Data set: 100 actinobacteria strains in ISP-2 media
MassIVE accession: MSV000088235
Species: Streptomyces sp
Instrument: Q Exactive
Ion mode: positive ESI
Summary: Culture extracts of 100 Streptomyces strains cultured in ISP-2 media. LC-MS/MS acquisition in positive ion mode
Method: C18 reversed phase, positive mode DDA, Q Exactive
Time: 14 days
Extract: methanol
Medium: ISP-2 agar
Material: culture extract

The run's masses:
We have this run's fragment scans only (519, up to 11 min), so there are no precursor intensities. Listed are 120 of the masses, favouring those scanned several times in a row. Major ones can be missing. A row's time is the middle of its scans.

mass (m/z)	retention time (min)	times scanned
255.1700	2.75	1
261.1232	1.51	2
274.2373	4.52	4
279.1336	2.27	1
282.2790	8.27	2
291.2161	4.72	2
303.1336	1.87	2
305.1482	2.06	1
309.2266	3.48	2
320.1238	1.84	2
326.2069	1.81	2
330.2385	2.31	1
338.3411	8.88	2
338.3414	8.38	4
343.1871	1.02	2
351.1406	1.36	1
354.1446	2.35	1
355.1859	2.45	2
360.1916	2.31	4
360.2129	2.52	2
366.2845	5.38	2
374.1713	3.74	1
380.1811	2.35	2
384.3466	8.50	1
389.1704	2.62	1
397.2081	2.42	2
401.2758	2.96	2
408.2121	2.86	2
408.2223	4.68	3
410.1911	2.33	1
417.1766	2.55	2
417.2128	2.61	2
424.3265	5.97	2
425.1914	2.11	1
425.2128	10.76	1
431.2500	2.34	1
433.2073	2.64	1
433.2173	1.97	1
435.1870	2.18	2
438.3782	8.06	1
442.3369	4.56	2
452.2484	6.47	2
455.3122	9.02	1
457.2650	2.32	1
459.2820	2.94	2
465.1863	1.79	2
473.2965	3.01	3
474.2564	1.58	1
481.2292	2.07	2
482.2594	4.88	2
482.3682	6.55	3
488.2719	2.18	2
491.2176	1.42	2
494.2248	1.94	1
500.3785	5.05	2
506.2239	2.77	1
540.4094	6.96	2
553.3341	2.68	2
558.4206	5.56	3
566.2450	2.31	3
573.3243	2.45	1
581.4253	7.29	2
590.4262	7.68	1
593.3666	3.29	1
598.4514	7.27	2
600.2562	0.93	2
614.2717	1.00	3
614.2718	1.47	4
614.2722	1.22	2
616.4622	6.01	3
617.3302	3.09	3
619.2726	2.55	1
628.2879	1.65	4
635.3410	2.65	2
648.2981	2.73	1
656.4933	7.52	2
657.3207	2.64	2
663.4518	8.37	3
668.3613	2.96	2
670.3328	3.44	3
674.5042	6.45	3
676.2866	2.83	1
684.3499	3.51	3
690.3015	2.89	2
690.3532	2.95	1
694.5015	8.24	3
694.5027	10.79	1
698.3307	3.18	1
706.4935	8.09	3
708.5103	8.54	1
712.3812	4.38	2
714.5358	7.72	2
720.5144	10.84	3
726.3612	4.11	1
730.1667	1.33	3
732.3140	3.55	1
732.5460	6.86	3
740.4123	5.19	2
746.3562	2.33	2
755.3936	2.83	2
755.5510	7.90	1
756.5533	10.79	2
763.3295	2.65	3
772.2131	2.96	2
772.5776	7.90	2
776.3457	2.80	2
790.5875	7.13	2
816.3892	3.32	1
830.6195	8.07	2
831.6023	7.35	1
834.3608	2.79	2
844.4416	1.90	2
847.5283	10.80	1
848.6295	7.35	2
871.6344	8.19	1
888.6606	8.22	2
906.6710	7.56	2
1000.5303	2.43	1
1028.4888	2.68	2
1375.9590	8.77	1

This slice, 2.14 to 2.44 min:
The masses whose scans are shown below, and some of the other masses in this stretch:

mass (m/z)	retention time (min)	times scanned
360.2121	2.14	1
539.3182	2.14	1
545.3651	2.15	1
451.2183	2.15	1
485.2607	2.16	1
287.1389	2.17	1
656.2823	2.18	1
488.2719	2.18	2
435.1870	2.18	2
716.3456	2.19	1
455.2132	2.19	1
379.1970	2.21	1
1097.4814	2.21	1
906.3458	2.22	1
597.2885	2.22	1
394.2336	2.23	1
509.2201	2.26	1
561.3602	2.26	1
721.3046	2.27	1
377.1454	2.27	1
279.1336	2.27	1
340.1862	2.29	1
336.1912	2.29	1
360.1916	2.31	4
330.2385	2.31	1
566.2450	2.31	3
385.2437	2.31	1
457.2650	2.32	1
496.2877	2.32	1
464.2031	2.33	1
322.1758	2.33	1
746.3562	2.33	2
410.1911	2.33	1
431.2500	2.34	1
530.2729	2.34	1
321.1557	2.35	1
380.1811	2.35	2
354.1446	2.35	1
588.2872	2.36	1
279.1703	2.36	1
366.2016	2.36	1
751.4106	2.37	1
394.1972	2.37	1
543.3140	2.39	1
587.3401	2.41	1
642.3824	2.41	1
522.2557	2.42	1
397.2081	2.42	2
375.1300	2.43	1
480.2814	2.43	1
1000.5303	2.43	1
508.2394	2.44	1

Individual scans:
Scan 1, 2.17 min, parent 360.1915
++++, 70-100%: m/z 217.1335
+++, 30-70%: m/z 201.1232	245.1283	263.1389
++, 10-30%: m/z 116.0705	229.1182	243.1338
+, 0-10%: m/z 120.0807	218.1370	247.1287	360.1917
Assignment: [M+H]+ of C19H25N3O4; a weak lead is Pro-Phe-Pro, O=C(NC(Cc1ccccc1)C(=O)N1CCCC1C(=O)O)C1CCCN1 or something close to it. Class: Polypeptides.
Peak formulas, by exact mass: 360.1917 C19H26N3O4+ precursor; 263.1389 C14H19N2O3+ (C5H7NO lost); 245.1283 C14H17N2O2+ (C5H9NO2 lost); 243.1338 C11H19N2O4+ (C8H7N lost); 229.1182 C10H17N2O4+ (C9H9N lost); 217.1335 C13H17N2O+ (C6H9NO3 lost); 201.1232 C9H17N2O3+ (C10H9NO lost); 120.0807 C8H10N+; 116.0705 C5H10NO2+

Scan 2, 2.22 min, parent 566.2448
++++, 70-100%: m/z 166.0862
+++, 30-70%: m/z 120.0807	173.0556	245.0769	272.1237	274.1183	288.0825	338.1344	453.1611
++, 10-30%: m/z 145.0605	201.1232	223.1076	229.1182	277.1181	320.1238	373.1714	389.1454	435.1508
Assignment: Likely formula C25H35N5O10 ([M+H]+, ion C25H36N5O10+). Class: Polypeptides.
Peak formulas, by exact mass: 453.1611 C19H25N4O9+ (C6H11NO lost); 435.1508 C19H23N4O8+ (C6H13NO2 lost); 373.1714 C15H25N4O7+ (C10H11NO3 lost); 338.1344 C15H20N3O6+; 320.1238 C15H18N3O5+; 288.0825 C10H14N3O7+; 277.1181 C14H17N2O4+; 274.1183 C14H16N3O3+; 272.1237 C11H18N3O5+; 245.0769 C9H13N2O6+; 229.1182 C10H17N2O4+; 223.1076 C11H15N2O3+; 201.1232 C9H17N2O3+; 173.0556 C6H9N2O4+; 166.0862 C9H12NO2+; 145.0605 C5H9N2O3+; 120.0807 C8H10N+

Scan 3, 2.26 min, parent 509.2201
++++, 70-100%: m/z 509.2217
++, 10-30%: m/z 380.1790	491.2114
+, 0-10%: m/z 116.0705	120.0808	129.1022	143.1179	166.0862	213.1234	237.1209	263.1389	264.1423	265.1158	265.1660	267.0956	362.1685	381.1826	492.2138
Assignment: Likely formula C21H34N4O9 ([M+Na]+, ion C21H34N4NaO9+).
Peak formulas, by exact mass: 509.2217 C21H34N4NaO9+ precursor; 491.2114 C21H32N4NaO8+ (H2O lost); 380.1790 C16H27N3NaO6+ (C5H7NO3 lost); 362.1685 C16H25N3NaO5+ (C5H9NO4 lost); 267.0956 C10H16N2NaO5+; 265.1158 C11H18N2NaO4+; 263.1389 C14H19N2O3+; 237.1209 C10H18N2NaO3+; 213.1234 C10H17N2O3+; 166.0862 C9H12NO2+; 143.1179 C7H15N2O+; 129.1022 C6H13N2O+; 120.0808 C8H10N+; 116.0705 C5H10NO2+

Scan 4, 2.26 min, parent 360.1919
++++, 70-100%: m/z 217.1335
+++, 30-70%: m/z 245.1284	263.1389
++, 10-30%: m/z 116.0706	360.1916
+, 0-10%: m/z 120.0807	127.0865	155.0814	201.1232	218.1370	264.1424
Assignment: [M+H]+ of C19H25N3O4; a weak lead is Pro-Phe-Pro, O=C(NC(Cc1ccccc1)C(=O)N1CCCC1C(=O)O)C1CCCN1 or something close to it. Class: Polypeptides.
Peak formulas, by exact mass: 360.1916 C19H26N3O4+ precursor; 263.1389 C14H19N2O3+ (C5H7NO lost); 245.1284 C14H17N2O2+ (C5H9NO2 lost); 217.1335 C13H17N2O+ (C6H9NO3 lost); 201.1232 C9H17N2O3+ (C10H9NO lost); 155.0814 C7H11N2O2+; 127.0865 C6H11N2O+; 120.0807 C8H10N+; 116.0706 C5H10NO2+

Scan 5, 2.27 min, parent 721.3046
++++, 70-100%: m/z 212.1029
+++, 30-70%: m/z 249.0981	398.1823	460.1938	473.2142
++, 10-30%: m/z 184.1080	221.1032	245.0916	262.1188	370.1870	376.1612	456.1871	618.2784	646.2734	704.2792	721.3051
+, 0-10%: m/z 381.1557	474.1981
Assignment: Losses from the precursor: NH3 to 704.2792, C2H5NO2 to 646.2734. No formula scored well. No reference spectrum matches.

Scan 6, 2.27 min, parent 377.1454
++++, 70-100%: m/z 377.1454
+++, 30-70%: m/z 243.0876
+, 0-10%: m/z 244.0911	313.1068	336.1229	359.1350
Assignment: Likely Riboflavin, Cc1cc2nc3c(=O)[nH]c(=O)nc-3n(CC(O)C(O)C(O)CO)c2cc1C (C17H20N4O6, [M+H]+). Class: Pteridines and derivatives.
Ranked candidates for C17H20N4O6 [M+H]+: Riboflavin, Cc1cc2nc3c(=O)[nH]c(=O)nc-3n(CC(O)C(O)C(O)CO)c2cc1C 89%; not listed 11%
Peak formulas, by exact mass: 377.1454 C17H21N4O6+ precursor; 359.1350 C17H19N4O5+ (H2O lost)

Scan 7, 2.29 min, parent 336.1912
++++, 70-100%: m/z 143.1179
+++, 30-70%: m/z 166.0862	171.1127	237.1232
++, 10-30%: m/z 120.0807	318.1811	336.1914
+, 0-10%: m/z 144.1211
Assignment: Likely formula C17H25N3O4 ([M+H]+, ion C17H26N3O4+).
Ranked candidates for C17H25N3O4 [M+H]+: Gly-Leu-Phe, CC(C)CC(NC(=O)CN)C(=O)NC(Cc1ccccc1)C(=O)O 18%; Leu-Gly-Phe, CC(C)CC(N)C(=O)NCC(=O)NC(Cc1ccccc1)C(=O)O 5%; Val-Ala-Phe, CC(NC(=O)C(N)C(C)C)C(=O)NC(Cc1ccccc1)C(=O)O 4%; not listed 73%
Peak formulas, by exact mass: 336.1914 C17H26N3O4+ precursor; 318.1811 C17H24N3O3+ (H2O lost); 237.1232 C12H17N2O3+ (C5H9NO lost); 171.1127 C8H15N2O2+ (C9H11NO2 lost); 166.0862 C9H12NO2+ (C8H14N2O2 lost); 143.1179 C7H15N2O+ (C10H11NO3 lost); 120.0807 C8H10N+

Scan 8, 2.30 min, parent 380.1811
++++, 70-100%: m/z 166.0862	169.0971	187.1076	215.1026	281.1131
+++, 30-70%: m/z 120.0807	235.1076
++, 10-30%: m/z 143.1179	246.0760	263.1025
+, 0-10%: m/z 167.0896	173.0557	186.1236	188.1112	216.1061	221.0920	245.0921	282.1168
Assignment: Likely formula C18H25N3O6 ([M+H]+, ion C18H26N3O6+).
Ranked candidates for C18H25N3O6 [M+H]+: Val-Asp-Phe, CC(C)C(N)C(=O)NC(CC(=O)O)C(=O)NC(Cc1ccccc1)C(=O)O 43%; not listed 57%
Peak formulas, by exact mass: 281.1131 C13H17N2O5+ (C5H9NO lost); 263.1025 C13H15N2O4+ (C5H11NO2 lost); 246.0760 C13H12NO4+ (C5H14N2O2 lost); 245.0921 C13H13N2O3+ (C5H13NO3 lost); 235.1076 C12H15N2O3+ (C6H11NO3 lost); 221.0920 C11H13N2O3+ (C7H13NO3 lost); 215.1026 C9H15N2O4+ (C9H11NO2 lost); 187.1076 C8H15N2O3+ (C10H11NO3 lost); 186.1236 C8H16N3O2+ (C10H10O4 lost); 173.0557 C6H9N2O4+; 169.0971 C8H13N2O2+; 166.0862 C9H12NO2+; 143.1179 C7H15N2O+; 120.0807 C8H10N+

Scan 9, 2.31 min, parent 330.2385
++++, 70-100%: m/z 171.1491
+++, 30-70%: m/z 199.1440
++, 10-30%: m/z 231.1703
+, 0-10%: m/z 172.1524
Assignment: Likely formula C16H31N3O4 ([M+H]+, ion C16H32N3O4+).
Ranked candidates for C16H31N3O4 [M+H]+: Val-Val-Ile, CCC(C)C(NC(=O)C(NC(=O)C(N)C(C)C)C(C)C)C(=O)O 25%; Val-Val-Leu, CC(C)CC(NC(=O)C(NC(=O)C(N)C(C)C)C(C)C)C(=O)O 16%; not listed 59%
Peak formulas, by exact mass: 231.1703 C11H23N2O3+ (C5H9NO lost); 199.1440 C10H19N2O2+ (C6H13NO2 lost); 171.1491 C9H19N2O+ (C7H13NO3 lost)

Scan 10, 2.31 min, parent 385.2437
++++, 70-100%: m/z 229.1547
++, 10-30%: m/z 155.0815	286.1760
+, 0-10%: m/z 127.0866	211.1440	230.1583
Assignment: Likely formula C18H32N4O5 ([M+H]+, ion C18H33N4O5+).
Ranked candidates for C18H32N4O5 [M+H]+: CCC(C)C(NC(=O)C1CCCN1C(=O)CNC(=O)C(N)C(C)C)C(=O)O (in silico) 12%; CC(C)CC(NC(=O)C1CCCN1C(=O)CNC(=O)C(N)C(C)C)C(=O)O (in silico) 7%; not listed 81%
Peak formulas, by exact mass: 286.1760 C13H24N3O4+ (C5H9NO lost); 229.1547 C11H21N2O3+ (C7H12N2O2 lost); 211.1440 C11H19N2O2+ (C7H14N2O3 lost); 155.0815 C7H11N2O2+; 127.0866 C6H11N2O+

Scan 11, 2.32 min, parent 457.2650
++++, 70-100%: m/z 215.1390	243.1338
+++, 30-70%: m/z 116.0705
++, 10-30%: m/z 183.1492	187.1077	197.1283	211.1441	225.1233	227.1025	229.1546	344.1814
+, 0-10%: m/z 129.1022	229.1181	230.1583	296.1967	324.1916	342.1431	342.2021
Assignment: Likely formula C21H36N4O7 ([M+H]+, ion C21H37N4O7+). Class: Carboxylic acids and derivatives.
Peak formulas, by exact mass: 344.1814 C15H26N3O6+ (C6H11NO lost); 342.2021 C16H28N3O5+ (C5H9NO2 lost); 324.1916 C16H26N3O4+ (C5H11NO3 lost); 296.1967 C15H26N3O3+ (C6H11NO4 lost); 243.1338 C11H19N2O4+; 229.1546 C11H21N2O3+; 229.1181 C10H17N2O4+; 227.1025 C10H15N2O4+; 225.1233 C11H17N2O3+; 215.1390 C10H19N2O3+; 211.1441 C11H19N2O2+; 197.1283 C10H17N2O2+; 187.1077 C8H15N2O3+; 183.1492 C10H19N2O+; 129.1022 C6H13N2O+; 116.0705 C5H10NO2+

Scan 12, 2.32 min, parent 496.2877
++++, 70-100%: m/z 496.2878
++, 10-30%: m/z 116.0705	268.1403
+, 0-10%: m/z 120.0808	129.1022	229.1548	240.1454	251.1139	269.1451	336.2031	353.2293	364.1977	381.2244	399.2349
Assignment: By mass alone: 120.0808 C8H10N+, 116.0705 C5H10NO2+. No formula scored well. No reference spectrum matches.

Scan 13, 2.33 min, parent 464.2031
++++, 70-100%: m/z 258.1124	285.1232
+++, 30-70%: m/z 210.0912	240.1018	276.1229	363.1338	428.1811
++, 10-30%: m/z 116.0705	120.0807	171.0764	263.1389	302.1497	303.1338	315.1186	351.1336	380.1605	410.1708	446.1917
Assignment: Likely formula C22H29N3O8 ([M+H]+, ion C22H30N3O8+).
Peak formulas, by exact mass: 446.1917 C22H28N3O7+ (H2O lost); 428.1811 C22H26N3O6+ (2 H2O lost); 410.1708 C22H24N3O5+ (3 H2O lost); 380.1605 C21H22N3O4+; 363.1338 C21H19N2O4+; 351.1336 C20H19N2O4+; 315.1186 C13H19N2O7+ (C9H11NO lost); 303.1338 C16H19N2O4+ (C6H11NO4 lost); 302.1497 C16H20N3O3+ (C6H10O5 lost); 285.1232 C16H17N2O3+ (C6H13NO5 lost); 276.1229 C15H18NO4+ (C7H12N2O4 lost); 263.1389 C14H19N2O3+; 258.1124 C15H16NO3+; 240.1018 C15H14NO2+; 210.0912 C14H12NO+; 171.0764 C7H11N2O3+; 120.0807 C8H10N+; 116.0705 C5H10NO2+

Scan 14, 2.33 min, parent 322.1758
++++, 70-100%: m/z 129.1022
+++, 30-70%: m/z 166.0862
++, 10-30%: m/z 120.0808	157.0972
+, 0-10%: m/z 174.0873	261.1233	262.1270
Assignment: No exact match. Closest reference: Valylphenylalanine, CC(C)C(N)C(=O)NC(Cc1ccccc1)C(=O)O ([M+H]+ 265.1547), shifted by +57.0215 (+C2H3NO). So [M+H]+ of C16H23N3O4. The link is tentative.
Peak formulas, by exact mass: 166.0862 C9H12NO2+ (C7H12N2O2 lost); 129.1022 C6H13N2O+ (C10H11NO3 lost); 120.0808 C8H10N+

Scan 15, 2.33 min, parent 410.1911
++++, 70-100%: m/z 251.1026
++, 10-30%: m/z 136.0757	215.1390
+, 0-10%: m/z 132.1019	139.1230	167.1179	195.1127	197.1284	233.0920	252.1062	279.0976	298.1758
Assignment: Likely formula C19H27N3O7 ([M+H]+, ion C19H28N3O7+).
Ranked candidates for C19H27N3O7 [M+H]+: Asp-Tyr-Leu, CC(C)CC(NC(=O)C(Cc1ccc(O)cc1)NC(=O)C(N)CC(=O)O)C(=O)O 27%; Asp-Tyr-Ile, CCC(C)C(NC(=O)C(Cc1ccc(O)cc1)NC(=O)C(N)CC(=O)O)C(=O)O 17%; not listed 56%
Peak formulas, by exact mass: 298.1758 C14H24N3O4+ (C5H4O3 lost); 279.0976 C13H15N2O5+ (C6H13NO2 lost); 251.1026 C12H15N2O4+ (C7H13NO3 lost); 233.0920 C12H13N2O3+ (C7H15NO4 lost); 215.1390 C10H19N2O3+ (C9H9NO4 lost); 197.1284 C10H17N2O2+; 195.1127 C10H15N2O2+; 167.1179 C9H15N2O+; 139.1230 C8H15N2+; 136.0757 C8H10NO+; 132.1019 C6H14NO2+

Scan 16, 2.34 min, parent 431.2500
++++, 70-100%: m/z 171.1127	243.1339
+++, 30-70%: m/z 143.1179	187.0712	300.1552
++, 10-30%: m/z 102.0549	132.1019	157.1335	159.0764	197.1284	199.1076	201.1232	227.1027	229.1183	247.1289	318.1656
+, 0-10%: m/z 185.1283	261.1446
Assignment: Likely formula C19H34N4O7 ([M+H]+, ion C19H35N4O7+).
Peak formulas, by exact mass: 318.1656 C13H24N3O6+ (C6H11NO lost); 300.1552 C13H22N3O5+ (C6H13NO2 lost); 261.1446 C11H21N2O5+ (C8H14N2O2 lost); 247.1289 C10H19N2O5+ (C9H16N2O2 lost); 243.1339 C11H19N2O4+ (C8H16N2O3 lost); 229.1183 C10H17N2O4+; 227.1027 C10H15N2O4+; 201.1232 C9H17N2O3+; 199.1076 C9H15N2O3+; 197.1284 C10H17N2O2+; 187.0712 C7H11N2O4+; 185.1283 C9H17N2O2+; 171.1127 C8H15N2O2+; 159.0764 C6H11N2O3+; 157.1335 C8H17N2O+; 143.1179 C7H15N2O+; 132.1019 C6H14NO2+; 102.0549 C4H8NO2+

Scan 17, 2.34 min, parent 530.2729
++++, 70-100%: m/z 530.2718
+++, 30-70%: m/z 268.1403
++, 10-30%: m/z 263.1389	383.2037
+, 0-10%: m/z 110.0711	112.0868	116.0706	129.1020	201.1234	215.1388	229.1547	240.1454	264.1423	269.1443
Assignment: Likely formula C25H35N7O6 ([M+H]+, ion C25H36N7O6+).
Ranked candidates for C25H35N7O6 [M+H]+: N=C(N)NCCCC(NC(=O)C1CCC(=O)N1)C(=O)N1CCCC1C(=O)NC(Cc1ccccc1)C(=O)O (in silico) 18%; not listed 82%
Peak formulas, by exact mass: 530.2718 C25H36N7O6+ precursor; 383.2037 C16H27N6O5+ (C9H9NO lost); 268.1403 C11H18N5O3+; 263.1389 C14H19N2O3+; 229.1547 C11H21N2O3+; 215.1388 C10H19N2O3+; 201.1234 C9H17N2O3+; 129.1020 C6H13N2O+; 116.0706 C5H10NO2+; 112.0868 C5H10N3+; 110.0711 C5H8N3+

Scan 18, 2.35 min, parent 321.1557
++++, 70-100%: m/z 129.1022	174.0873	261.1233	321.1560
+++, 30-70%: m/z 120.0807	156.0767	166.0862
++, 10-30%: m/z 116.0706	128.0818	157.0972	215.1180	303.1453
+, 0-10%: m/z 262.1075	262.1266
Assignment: Likely formula C15H20N4O4 ([M+H]+, ion C15H21N4O4+). Class: Carboxylic acids and derivatives.
Ranked candidates for C15H20N4O4 [M+H]+: NC(N)=NCCCC(=O)C(=O)NC(Cc1ccccc1)C(=O)O (in silico) 10%; not listed 90%
Peak formulas, by exact mass: 321.1560 C15H21N4O4+ precursor; 303.1453 C15H19N4O3+ (H2O lost); 262.1075 C14H16NO4+ (CH5N3 lost); 261.1233 C14H17N2O3+ (CH4N2O lost); 215.1180 C13H15N2O+ (C2H6N2O3 lost); 174.0873 C6H12N3O3+ (C9H9NO lost); 166.0862 C9H12NO2+ (C6H9N3O2 lost); 157.0972 C7H13N2O2+ (C8H8N2O2 lost); 156.0767 C6H10N3O2+ (C9H11NO2 lost); 129.1022 C6H13N2O+ (C9H8N2O3 lost); 128.0818 C5H10N3O+ (C10H11NO3 lost); 120.0807 C8H10N+; 116.0706 C5H10NO2+

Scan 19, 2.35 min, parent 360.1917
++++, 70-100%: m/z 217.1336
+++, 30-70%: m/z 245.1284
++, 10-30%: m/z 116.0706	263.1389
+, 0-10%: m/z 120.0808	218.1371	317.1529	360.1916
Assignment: Likely Pro-Phe-Pro, O=C(NC(Cc1ccccc1)C(=O)N1CCCC1C(=O)O)C1CCCN1 or a close isomer (C19H25N3O4, [M+H]+).
Peak formulas, by exact mass: 360.1916 C19H26N3O4+ precursor; 263.1389 C14H19N2O3+ (C5H7NO lost); 245.1284 C14H17N2O2+ (C5H9NO2 lost); 217.1336 C13H17N2O+ (C6H9NO3 lost); 120.0808 C8H10N+; 116.0706 C5H10NO2+

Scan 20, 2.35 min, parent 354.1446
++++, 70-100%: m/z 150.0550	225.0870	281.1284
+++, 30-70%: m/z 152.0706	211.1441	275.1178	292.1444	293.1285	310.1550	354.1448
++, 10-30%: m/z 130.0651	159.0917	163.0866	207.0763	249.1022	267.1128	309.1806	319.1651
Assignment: [M+H]+ of C19H19N3O4; a weak lead is Cc1ncc(CO)c(C2NC(C(=O)O)Cc3c2[nH]c2ccccc32)c1O or something close to it.
Ranked candidates for C19H19N3O4 [M+H]+: Cc1ncc(CO)c(C2NC(C(=O)O)Cc3c2[nH]c2ccccc32)c1O 40%; Cc1ncc(CO)c(C=NC(Cc2c[nH]c3ccccc23)C(=O)O)c1O 5%; O=C(O)C1=CC(=CC=NC(Cc2c[nH]c3ccccc23)C(=O)O)CCN1 4%; not listed 51%
Peak formulas, by exact mass: 354.1448 C19H20N3O4+ precursor; 310.1550 C18H20N3O2+ (CO2 lost); 293.1285 C18H17N2O2+ (CH3NO2 lost); 292.1444 C18H18N3O+ (CH2O3 lost); 281.1284 C17H17N2O2+ (C2H3NO2 lost); 275.1178 C18H15N2O+ (CH5NO3 lost); 267.1128 C16H15N2O2+ (C3H5NO2 lost); 249.1022 C16H13N2O+ (C3H7NO3 lost); 225.0870 C10H13N2O4+ (C9H7N lost); 207.0763 C10H11N2O3+ (C9H9NO lost); 163.0866 C9H11N2O+ (C10H9NO3 lost); 159.0917 C10H11N2+ (C9H9NO4 lost); 152.0706 C8H10NO2+; 150.0550 C8H8NO2+; 130.0651 C9H8N+

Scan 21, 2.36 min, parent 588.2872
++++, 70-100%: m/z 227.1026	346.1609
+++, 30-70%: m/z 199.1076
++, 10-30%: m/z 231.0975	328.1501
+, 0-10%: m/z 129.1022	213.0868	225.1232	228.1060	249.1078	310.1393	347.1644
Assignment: [M+H]+ of C25H41N5O11; a weak lead is CC(C)CC(N)C(=O)N1CCCC1C(=O)NC(CCC(=O)O)C(=O)NC(C(=O)NC(CCC(=O)O)C(=O)O)C(C)O or something close to it. Class: Polypeptides.
Peak formulas, by exact mass: 346.1609 C14H24N3O7+; 328.1501 C14H22N3O6+; 310.1393 C14H20N3O5+; 249.1078 C9H17N2O6+; 231.0975 C9H15N2O5+; 227.1026 C10H15N2O4+; 225.1232 C11H17N2O3+; 213.0868 C9H13N2O4+; 199.1076 C9H15N2O3+; 129.1022 C6H13N2O+

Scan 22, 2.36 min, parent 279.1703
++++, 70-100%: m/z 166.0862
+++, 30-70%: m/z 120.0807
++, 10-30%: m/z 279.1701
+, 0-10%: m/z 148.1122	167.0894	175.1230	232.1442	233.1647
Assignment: The ion is C15H23N2O3+. May be an in-source fragment.
Peak formulas, by exact mass: 279.1701 C15H23N2O3+ precursor; 233.1647 C14H21N2O+ (CH2O2 lost); 175.1230 C11H15N2+ (C4H8O3 lost); 166.0862 C9H12NO2+ (C6H11NO lost); 148.1122 C10H14N+ (C5H9NO3 lost); 120.0807 C8H10N+ (C7H13NO3 lost)

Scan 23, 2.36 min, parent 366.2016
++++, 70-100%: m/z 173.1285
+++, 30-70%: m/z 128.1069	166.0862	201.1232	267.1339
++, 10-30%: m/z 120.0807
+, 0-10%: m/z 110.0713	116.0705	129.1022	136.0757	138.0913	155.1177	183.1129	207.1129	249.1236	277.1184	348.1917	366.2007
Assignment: Likely formula C18H27N3O5 ([M+H]+, ion C18H28N3O5+). Class: Polypeptides.
Ranked candidates for C18H27N3O5 [M+H]+: Val-Thr-Phe, CC(C)C(N)C(=O)NC(C(=O)NC(Cc1ccccc1)C(=O)O)C(C)O 44%; not listed 56%
Peak formulas, by exact mass: 366.2007 C18H28N3O5+ precursor; 348.1917 C18H26N3O4+ (H2O lost); 277.1184 C14H17N2O4+ (C4H11NO lost); 267.1339 C13H19N2O4+ (C5H9NO lost); 249.1236 C13H17N2O3+ (C5H11NO2 lost); 207.1129 C11H15N2O2+ (C7H13NO3 lost); 201.1232 C9H17N2O3+ (C9H11NO2 lost); 183.1129 C9H15N2O2+ (C9H13NO3 lost); 173.1285 C8H17N2O2+ (C10H11NO3 lost); 166.0862 C9H12NO2+; 155.1177 C8H15N2O+; 138.0913 C8H12NO+; 136.0757 C8H10NO+; 129.1022 C6H13N2O+; 128.1069 C7H14NO+; 120.0807 C8H10N+; 116.0705 C5H10NO2+; 110.0713 C5H8N3+

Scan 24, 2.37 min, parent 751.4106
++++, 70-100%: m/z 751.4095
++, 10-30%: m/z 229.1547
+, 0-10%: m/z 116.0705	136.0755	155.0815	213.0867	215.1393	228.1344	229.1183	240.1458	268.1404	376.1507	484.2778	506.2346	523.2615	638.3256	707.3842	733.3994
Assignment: Losses from the precursor: H2O to 733.3994. By mass alone: 116.0705 C5H10NO2+. No formula scored well. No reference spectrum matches.

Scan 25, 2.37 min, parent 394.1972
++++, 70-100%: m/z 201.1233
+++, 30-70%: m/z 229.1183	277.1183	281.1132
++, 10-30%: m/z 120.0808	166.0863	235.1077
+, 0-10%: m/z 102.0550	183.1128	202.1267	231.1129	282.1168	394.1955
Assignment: Likely Glu-Val-Phe, CC(C)C(NC(=O)C(N)CCC(=O)O)C(=O)NC(Cc1ccccc1)C(=O)O or a close isomer (C19H27N3O6, [M+H]+).
Peak formulas, by exact mass: 394.1955 C19H28N3O6+ precursor; 281.1132 C13H17N2O5+ (C6H11NO lost); 277.1183 C14H17N2O4+ (C5H11NO2 lost); 235.1077 C12H15N2O3+ (C7H13NO3 lost); 231.1129 C13H15N2O2+ (C6H13NO4 lost); 229.1183 C10H17N2O4+ (C9H11NO2 lost); 201.1233 C9H17N2O3+ (C10H11NO3 lost); 183.1128 C9H15N2O2+; 166.0863 C9H12NO2+; 120.0808 C8H10N+; 102.0550 C4H8NO2+

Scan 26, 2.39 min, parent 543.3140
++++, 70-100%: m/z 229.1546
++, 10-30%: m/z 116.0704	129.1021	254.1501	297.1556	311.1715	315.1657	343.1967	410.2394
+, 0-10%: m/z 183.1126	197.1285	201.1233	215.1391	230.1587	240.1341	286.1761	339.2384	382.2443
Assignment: Likely formula C24H42N6O8 ([M+H]+, ion C24H43N6O8+).
Peak formulas, by exact mass: 410.2394 C19H32N5O5+ (C5H11NO3 lost); 343.1967 C15H27N4O5+; 315.1657 C13H23N4O5+; 286.1761 C13H24N3O4+; 254.1501 C12H20N3O3+; 240.1341 C11H18N3O3+; 229.1546 C11H21N2O3+; 215.1391 C10H19N2O3+; 201.1233 C9H17N2O3+; 197.1285 C10H17N2O2+; 183.1126 C9H15N2O2+; 129.1021 C6H13N2O+; 116.0704 C5H10NO2+

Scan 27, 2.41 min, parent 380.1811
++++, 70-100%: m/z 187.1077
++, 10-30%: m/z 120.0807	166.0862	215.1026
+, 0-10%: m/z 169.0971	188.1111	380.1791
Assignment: Likely Asp-Val-Phe, CC(C)C(NC(=O)C(N)CC(=O)O)C(=O)NC(Cc1ccccc1)C(=O)O or a close isomer (C18H25N3O6, [M+H]+). Class: Polypeptides.
Peak formulas, by exact mass: 380.1791 C18H26N3O6+ precursor; 215.1026 C9H15N2O4+ (C9H11NO2 lost); 187.1077 C8H15N2O3+ (C10H11NO3 lost); 169.0971 C8H13N2O2+; 166.0862 C9H12NO2+; 120.0807 C8H10N+

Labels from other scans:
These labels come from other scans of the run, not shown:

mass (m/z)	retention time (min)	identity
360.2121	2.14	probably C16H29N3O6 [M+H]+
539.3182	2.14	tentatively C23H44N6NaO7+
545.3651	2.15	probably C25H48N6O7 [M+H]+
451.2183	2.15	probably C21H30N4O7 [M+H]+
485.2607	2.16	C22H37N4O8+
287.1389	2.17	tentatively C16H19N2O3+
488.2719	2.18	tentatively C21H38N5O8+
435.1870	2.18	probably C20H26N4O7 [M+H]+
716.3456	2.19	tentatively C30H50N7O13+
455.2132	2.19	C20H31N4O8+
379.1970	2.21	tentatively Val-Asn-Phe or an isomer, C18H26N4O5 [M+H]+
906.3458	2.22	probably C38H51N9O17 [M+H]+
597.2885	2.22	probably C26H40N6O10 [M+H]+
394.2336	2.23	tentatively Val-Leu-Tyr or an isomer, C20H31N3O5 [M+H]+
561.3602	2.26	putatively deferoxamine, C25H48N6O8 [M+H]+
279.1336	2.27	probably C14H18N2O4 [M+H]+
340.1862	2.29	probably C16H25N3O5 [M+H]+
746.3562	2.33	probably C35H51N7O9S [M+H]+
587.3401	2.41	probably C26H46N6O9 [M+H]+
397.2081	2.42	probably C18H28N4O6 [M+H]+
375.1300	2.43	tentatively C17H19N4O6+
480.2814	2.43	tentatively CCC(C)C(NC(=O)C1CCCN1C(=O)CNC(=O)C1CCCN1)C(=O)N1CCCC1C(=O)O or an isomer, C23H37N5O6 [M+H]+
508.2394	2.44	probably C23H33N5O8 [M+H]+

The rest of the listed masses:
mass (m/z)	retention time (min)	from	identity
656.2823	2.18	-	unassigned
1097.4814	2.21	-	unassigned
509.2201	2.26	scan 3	probably C21H34N4O9 [M+Na]+
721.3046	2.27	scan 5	unassigned
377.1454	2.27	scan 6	likely Riboflavin, C17H20N4O6 [M+H]+
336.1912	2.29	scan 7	probably C17H25N3O4 [M+H]+
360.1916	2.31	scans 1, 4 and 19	likely Pro-Phe-Pro or an isomer, C19H25N3O4 [M+H]+
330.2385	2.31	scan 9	probably C16H31N3O4 [M+H]+
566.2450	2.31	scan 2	probably C25H35N5O10 [M+H]+
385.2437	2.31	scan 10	probably C18H32N4O5 [M+H]+
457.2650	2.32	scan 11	probably C21H36N4O7 [M+H]+
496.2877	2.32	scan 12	unassigned
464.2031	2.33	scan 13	probably C22H29N3O8 [M+H]+
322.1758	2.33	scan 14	probably C16H23N3O4 [M+H]+
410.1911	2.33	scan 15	probably C19H27N3O7 [M+H]+
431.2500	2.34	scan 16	probably C19H34N4O7 [M+H]+
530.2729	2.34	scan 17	probably C25H35N7O6 [M+H]+
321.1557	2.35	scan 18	probably C15H20N4O4 [M+H]+
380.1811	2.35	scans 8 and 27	likely Asp-Val-Phe or an isomer, C18H25N3O6 [M+H]+
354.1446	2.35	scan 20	tentatively Cc1ncc(CO)c(C2NC(C(=O)O)Cc3c2[nH]c2ccccc32)c1O or an isomer, C19H19N3O4 [M+H]+
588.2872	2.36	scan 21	tentatively CC(C)CC(N)C(=O)N1CCCC1C(=O)NC(CCC(=O)O)C(=O)NC(C(=O)NC(CCC(=O)O)C(=O)O)C(C)O or an isomer, C25H41N5O11 [M+H]+
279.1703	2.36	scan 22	C15H23N2O3+
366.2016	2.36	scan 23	probably C18H27N3O5 [M+H]+
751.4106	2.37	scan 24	unassigned
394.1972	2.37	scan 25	likely Glu-Val-Phe or an isomer, C19H27N3O6 [M+H]+
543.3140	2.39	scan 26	probably C24H42N6O8 [M+H]+
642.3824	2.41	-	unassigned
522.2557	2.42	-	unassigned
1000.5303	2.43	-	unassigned